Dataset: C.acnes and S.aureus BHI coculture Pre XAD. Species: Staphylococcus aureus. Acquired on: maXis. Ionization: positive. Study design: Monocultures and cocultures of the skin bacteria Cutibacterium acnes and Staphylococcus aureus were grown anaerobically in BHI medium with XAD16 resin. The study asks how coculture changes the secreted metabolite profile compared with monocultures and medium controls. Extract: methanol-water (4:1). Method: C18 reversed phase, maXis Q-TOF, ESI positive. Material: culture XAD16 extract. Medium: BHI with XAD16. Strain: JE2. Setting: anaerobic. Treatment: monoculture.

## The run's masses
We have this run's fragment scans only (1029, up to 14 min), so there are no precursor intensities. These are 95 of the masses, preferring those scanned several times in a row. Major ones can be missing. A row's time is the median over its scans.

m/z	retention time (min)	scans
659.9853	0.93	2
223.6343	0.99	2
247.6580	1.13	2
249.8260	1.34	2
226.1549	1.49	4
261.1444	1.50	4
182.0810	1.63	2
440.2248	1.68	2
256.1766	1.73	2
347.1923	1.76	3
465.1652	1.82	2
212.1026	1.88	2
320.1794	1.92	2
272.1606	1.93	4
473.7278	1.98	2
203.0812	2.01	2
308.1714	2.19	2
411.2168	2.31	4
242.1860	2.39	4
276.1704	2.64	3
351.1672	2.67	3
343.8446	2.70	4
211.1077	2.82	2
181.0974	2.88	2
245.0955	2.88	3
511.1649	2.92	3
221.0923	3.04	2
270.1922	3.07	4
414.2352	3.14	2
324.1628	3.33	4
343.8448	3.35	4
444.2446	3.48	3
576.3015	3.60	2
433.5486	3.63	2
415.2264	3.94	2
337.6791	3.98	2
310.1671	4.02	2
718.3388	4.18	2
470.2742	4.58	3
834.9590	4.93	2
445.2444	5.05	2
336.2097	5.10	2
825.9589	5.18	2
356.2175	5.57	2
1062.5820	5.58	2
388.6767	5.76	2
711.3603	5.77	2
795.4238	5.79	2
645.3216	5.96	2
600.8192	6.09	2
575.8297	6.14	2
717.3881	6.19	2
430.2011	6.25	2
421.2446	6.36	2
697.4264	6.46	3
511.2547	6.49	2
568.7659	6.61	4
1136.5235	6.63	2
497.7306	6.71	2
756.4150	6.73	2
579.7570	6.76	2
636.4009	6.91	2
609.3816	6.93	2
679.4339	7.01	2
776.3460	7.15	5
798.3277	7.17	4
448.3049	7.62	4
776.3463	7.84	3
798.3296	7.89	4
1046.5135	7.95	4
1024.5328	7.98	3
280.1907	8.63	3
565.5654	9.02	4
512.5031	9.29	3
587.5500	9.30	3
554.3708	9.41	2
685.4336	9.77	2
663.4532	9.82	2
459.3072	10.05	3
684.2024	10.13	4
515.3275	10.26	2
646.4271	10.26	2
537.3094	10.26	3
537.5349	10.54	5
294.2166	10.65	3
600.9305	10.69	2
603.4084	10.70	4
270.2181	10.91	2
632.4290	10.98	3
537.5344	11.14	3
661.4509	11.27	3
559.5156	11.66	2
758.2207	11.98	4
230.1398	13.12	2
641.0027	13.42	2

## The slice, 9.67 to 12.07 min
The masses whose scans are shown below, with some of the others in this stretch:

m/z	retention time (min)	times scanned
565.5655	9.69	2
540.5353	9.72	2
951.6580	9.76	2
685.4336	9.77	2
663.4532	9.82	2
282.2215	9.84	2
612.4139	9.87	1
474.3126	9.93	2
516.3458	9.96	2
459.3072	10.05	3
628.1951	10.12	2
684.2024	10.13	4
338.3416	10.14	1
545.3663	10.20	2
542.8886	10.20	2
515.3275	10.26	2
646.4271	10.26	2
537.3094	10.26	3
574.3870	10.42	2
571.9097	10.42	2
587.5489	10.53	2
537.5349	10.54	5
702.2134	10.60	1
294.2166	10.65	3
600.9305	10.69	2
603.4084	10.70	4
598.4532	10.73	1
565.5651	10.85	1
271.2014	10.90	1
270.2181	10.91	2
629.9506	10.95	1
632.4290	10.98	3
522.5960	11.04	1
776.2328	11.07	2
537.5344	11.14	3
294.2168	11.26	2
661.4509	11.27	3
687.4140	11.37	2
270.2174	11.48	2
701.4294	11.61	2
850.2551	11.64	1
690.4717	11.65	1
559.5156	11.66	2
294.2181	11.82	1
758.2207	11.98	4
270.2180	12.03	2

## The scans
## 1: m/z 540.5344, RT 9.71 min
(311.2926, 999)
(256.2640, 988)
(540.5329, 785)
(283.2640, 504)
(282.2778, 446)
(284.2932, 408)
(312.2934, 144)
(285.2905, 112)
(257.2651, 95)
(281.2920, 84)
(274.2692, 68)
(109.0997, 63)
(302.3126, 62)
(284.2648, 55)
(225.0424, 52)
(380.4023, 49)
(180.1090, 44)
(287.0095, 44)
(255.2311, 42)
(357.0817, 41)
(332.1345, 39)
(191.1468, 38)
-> Best ion formula, uncertain: C34H70NO3+. This scan alone may not settle the call.
Peaks: 255.2311 C16H31O2+; 256.2640 C16H34NO+; 282.2778 C18H36NO+; 283.2640 C18H35O2+; 540.5329 C34H70NO3+ precursor

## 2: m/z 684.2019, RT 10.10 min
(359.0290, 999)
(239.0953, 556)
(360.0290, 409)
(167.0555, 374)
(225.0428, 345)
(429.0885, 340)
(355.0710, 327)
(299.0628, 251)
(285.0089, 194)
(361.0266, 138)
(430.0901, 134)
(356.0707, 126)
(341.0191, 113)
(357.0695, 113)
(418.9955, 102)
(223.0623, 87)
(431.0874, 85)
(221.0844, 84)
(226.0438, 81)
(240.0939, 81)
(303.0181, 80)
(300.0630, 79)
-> Reads as siloxane background ion.

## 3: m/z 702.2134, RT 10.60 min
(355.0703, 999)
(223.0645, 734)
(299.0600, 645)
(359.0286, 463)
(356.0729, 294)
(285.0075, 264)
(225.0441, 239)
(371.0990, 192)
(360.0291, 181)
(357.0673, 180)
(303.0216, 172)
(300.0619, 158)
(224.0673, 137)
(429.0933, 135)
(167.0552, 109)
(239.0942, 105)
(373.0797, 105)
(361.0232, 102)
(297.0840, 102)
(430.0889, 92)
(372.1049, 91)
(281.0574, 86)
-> Reads as siloxane background ion.

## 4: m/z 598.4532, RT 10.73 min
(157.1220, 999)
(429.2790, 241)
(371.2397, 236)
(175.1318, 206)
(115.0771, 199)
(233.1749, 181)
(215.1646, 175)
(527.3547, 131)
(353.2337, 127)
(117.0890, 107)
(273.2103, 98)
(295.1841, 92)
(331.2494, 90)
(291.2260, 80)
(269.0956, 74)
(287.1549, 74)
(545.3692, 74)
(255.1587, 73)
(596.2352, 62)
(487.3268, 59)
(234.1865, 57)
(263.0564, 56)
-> Best ion formula, uncertain: C30H64NO10+.
Peaks: 157.1220 C9H17O2+; 215.1646 C12H23O3+; 233.1749 C12H25O4+; 234.1865 C15H24NO+; 255.1587 C14H23O4+

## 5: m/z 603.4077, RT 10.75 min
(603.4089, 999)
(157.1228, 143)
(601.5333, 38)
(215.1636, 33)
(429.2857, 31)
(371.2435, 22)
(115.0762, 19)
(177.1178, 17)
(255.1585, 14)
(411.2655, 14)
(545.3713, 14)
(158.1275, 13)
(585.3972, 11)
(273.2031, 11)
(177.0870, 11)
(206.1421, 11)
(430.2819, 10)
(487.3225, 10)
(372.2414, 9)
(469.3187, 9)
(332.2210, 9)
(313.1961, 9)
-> Likely formula C30H60O10 ([M+Na]+, ion C30H60NaO10+). This scan alone may not settle the call.
Peaks: 115.0762 C6H11O2+; 157.1228 C9H17O2+; 215.1636 C12H23O3+; 255.1585 C14H23O4+; 487.3225 C24H48NaO8+; 585.3972 C30H58NaO9+ loss of H2O; 603.4089 C30H60NaO10+ precursor

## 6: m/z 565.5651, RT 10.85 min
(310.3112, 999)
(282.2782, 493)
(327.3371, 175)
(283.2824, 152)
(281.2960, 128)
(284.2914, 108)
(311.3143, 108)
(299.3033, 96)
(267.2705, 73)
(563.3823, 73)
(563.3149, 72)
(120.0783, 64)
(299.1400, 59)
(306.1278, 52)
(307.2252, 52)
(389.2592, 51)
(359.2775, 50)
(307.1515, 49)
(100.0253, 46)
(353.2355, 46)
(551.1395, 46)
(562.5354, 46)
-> Likely N-[2-(hexadecanoylamino)ethyl]octadecanamide, CCCCCCCCCCCCCCCCCC(=O)NCCNC(=O)CCCCCCCCCCCCCCC or a close isomer (C36H72N2O2, [M+H]+). Class: Fatty Acyls. This scan alone may not settle the call.
Peaks: 281.2960 C18H37N2+; 282.2782 C18H36NO+; 310.3112 C20H40NO+; 327.3371 C20H43N2O+

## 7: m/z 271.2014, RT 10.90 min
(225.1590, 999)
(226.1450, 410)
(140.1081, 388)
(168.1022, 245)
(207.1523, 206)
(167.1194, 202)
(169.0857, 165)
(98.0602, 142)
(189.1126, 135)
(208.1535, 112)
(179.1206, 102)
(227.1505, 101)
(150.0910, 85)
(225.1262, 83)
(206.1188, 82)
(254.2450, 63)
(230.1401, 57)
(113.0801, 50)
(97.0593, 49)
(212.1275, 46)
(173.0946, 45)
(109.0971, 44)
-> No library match. No confident formula. Losses from the precursor: C2H7N to 226.1450, C2H6O to 225.1590. Small ions: 98.0602 C5H8NO+.

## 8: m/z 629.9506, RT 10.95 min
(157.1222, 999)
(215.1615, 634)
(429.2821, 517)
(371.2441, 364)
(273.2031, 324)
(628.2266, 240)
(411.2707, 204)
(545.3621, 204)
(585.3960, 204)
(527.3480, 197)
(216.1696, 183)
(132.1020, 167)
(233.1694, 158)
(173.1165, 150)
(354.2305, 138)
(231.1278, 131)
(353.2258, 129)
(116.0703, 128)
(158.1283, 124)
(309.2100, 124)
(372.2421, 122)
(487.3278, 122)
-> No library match. No confident formula. Small ions: 132.1020 C6H14NO2+, 116.0703 C5H10NO2+.

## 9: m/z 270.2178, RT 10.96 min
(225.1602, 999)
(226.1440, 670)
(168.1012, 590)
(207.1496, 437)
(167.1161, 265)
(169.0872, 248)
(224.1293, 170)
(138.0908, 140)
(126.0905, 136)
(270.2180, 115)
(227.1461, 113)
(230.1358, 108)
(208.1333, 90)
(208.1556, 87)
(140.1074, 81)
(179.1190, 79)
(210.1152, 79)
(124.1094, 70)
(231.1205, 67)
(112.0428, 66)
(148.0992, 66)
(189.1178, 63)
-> Likely formula C14H27N3O2 ([M+H]+, ion C14H28N3O2+). This scan alone may not settle the call.
Peaks: 126.0905 C7H12NO+; 138.0908 C8H12NO+; 140.1074 C8H14NO+; 168.1012 C9H14NO2+; 207.1496 C12H19N2O+; 225.1602 C12H21N2O2+ loss of C2H7N; 270.2180 C14H28N3O2+ precursor

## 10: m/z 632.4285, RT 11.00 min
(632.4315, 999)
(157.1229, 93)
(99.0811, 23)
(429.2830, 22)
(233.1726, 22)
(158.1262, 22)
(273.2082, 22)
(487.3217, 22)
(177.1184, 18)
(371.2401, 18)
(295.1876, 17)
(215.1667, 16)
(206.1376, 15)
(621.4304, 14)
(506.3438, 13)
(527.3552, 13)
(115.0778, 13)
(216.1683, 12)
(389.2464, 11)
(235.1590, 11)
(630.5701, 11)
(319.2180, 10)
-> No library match. No confident formula. Small ions: 157.1229 C9H17O2+, 99.0811 C6H11O+.

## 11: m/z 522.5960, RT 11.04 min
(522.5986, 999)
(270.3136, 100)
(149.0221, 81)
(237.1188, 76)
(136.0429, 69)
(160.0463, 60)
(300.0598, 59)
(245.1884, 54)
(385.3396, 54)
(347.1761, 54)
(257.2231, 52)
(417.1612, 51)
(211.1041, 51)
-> Best ion formula, uncertain: C36H76N+. This scan alone may not settle the call.

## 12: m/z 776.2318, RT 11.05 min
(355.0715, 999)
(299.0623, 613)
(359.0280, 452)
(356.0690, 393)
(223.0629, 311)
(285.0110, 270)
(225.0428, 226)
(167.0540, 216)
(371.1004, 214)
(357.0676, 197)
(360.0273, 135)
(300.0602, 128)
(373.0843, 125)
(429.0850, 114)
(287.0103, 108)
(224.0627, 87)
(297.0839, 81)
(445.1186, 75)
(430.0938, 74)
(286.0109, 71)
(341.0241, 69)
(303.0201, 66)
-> Reads as siloxane background ion.

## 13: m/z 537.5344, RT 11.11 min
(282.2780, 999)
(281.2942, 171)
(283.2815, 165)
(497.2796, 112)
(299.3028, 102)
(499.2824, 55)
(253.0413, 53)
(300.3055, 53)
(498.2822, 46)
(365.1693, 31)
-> Tentatively N-[2-(hexadecanoylamino)ethyl]hexadecanamide, CCCCCCCCCCCCCCCC(=O)NCCNC(=O)CCCCCCCCCCCCCCC or a related isomer (C34H68N2O2, [M+H]+). Class: Fatty Acyls. This scan alone may not settle the call.
Peaks: 281.2942 C18H37N2+; 282.2780 C18H36NO+

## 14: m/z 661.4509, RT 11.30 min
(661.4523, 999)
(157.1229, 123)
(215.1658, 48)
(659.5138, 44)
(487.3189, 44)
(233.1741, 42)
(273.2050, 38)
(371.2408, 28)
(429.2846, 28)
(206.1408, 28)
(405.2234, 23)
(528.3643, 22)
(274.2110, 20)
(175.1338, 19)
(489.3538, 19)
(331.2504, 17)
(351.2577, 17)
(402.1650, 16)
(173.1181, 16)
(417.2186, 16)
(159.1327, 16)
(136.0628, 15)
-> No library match. No confident formula. Small ions: 173.1181 C9H17O3+, 157.1229 C9H17O2+.

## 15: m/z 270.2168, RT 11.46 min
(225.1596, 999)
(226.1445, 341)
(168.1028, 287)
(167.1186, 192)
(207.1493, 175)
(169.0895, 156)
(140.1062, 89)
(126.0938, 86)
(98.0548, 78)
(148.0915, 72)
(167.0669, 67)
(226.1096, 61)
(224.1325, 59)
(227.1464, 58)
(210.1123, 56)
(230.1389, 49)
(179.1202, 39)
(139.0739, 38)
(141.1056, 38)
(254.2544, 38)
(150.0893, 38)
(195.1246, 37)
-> Likely formula C14H27N3O2 ([M+H]+, ion C14H28N3O2+). This scan alone may not settle the call.
Peaks: 140.1062 C8H14NO+; 167.1186 C9H15N2O+; 168.1028 C9H14NO2+; 207.1493 C12H19N2O+; 225.1596 C12H21N2O2+ loss of C2H7N

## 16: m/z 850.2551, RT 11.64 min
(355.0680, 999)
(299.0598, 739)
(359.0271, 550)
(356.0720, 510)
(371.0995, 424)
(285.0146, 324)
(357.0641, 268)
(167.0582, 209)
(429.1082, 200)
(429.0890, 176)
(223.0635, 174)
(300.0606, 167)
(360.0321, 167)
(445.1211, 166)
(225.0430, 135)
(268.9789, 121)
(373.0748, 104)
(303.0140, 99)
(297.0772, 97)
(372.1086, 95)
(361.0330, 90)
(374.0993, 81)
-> Reads as siloxane background ion.

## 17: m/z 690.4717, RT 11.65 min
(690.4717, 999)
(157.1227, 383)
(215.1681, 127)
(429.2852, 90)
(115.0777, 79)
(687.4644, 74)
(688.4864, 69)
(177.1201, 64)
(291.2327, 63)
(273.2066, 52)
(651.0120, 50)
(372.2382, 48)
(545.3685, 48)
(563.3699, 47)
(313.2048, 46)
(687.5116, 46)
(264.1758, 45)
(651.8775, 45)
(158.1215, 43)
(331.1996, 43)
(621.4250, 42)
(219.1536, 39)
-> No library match. Ranked ion formulas (unconfirmed): C36H69NO9P+ 0.22. Small ions: 157.1227 C9H17O2+.

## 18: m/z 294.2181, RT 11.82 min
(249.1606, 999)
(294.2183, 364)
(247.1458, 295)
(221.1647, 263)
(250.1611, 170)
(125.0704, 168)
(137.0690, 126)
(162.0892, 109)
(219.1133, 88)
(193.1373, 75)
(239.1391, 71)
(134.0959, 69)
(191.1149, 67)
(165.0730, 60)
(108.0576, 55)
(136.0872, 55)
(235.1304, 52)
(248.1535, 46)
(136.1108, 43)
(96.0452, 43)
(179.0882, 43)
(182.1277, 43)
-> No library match. No confident formula. Losses from the precursor: C2H7N to 249.1606. Small ions: 134.0959 C9H12N+.

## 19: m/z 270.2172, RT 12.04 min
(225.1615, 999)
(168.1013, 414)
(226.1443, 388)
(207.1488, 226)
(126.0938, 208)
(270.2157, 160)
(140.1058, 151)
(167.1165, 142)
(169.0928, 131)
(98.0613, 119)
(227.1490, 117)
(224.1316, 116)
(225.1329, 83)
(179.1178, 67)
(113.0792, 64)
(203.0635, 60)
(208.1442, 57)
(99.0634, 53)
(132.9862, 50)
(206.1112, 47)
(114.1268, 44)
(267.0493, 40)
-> Best ion formula, uncertain: C14H28N3O2+. This scan alone may not settle the call.

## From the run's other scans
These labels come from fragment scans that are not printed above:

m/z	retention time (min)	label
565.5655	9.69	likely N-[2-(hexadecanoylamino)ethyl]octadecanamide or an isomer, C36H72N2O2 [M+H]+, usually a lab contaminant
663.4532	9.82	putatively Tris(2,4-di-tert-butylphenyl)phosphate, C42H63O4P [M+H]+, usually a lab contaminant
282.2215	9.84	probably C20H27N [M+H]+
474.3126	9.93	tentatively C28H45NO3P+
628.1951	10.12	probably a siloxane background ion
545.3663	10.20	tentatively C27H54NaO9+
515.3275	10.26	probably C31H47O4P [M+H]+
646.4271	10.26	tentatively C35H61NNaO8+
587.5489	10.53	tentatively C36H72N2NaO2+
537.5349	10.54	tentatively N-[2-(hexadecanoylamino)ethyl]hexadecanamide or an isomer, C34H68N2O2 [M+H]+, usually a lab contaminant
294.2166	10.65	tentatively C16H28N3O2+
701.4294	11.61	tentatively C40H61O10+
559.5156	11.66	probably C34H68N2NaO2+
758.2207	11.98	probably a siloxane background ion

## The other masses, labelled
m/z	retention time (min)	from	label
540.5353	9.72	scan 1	tentatively C34H70NO3+
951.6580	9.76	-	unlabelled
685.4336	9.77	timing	probably [M+Na]+ of the molecule that gives 663.4532 (putatively Tris(2,4-di-tert-butylphenyl)phosphate), usually a lab contaminant
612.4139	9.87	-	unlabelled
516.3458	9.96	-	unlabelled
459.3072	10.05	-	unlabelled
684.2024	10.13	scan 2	probably a siloxane background ion
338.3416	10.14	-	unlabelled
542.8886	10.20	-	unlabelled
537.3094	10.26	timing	probably [M+Na]+ of the molecule that gives 515.3275 (C31H47O4P)
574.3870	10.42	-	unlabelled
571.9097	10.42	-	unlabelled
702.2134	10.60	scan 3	probably a siloxane background ion
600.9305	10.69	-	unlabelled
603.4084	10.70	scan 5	probably C30H60O10 [M+Na]+
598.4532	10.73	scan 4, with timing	probably [M+NH4]+ of the molecule that gives 603.4084 (C30H60O10)
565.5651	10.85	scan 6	likely N-[2-(hexadecanoylamino)ethyl]octadecanamide or an isomer, C36H72N2O2 [M+H]+, usually a lab contaminant
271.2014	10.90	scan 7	unlabelled
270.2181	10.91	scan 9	probably C14H27N3O2 [M+H]+
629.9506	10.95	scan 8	unlabelled
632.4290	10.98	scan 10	unlabelled
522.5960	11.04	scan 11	tentatively C36H76N+
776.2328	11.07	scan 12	probably a siloxane background ion
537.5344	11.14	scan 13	tentatively N-[2-(hexadecanoylamino)ethyl]hexadecanamide or an isomer, C34H68N2O2 [M+H]+, usually a lab contaminant
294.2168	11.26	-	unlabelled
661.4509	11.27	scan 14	unlabelled
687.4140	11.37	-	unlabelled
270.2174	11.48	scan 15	probably C14H27N3O2 [M+H]+
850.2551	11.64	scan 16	probably a siloxane background ion
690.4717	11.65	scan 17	unlabelled
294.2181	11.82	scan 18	unlabelled
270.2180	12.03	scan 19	tentatively C14H28N3O2+

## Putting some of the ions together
- At 9.82 min, 2 masses probably come from one molecule, putatively Tris(2,4-di-tert-butylphenyl)phosphate (C42H63O4P), usually a lab contaminant: 663.4532 [M+H]+ and 685.4336 [M+Na]+.
- At 10.26 min, 2 masses probably come from one molecule, C31H47O4P: 515.3275 [M+H]+ and 537.3094 [M+Na]+.
- At 10.70 min, 2 masses probably come from one molecule, C30H60O10: 603.4084 [M+Na]+ and 598.4532 [M+NH4]+.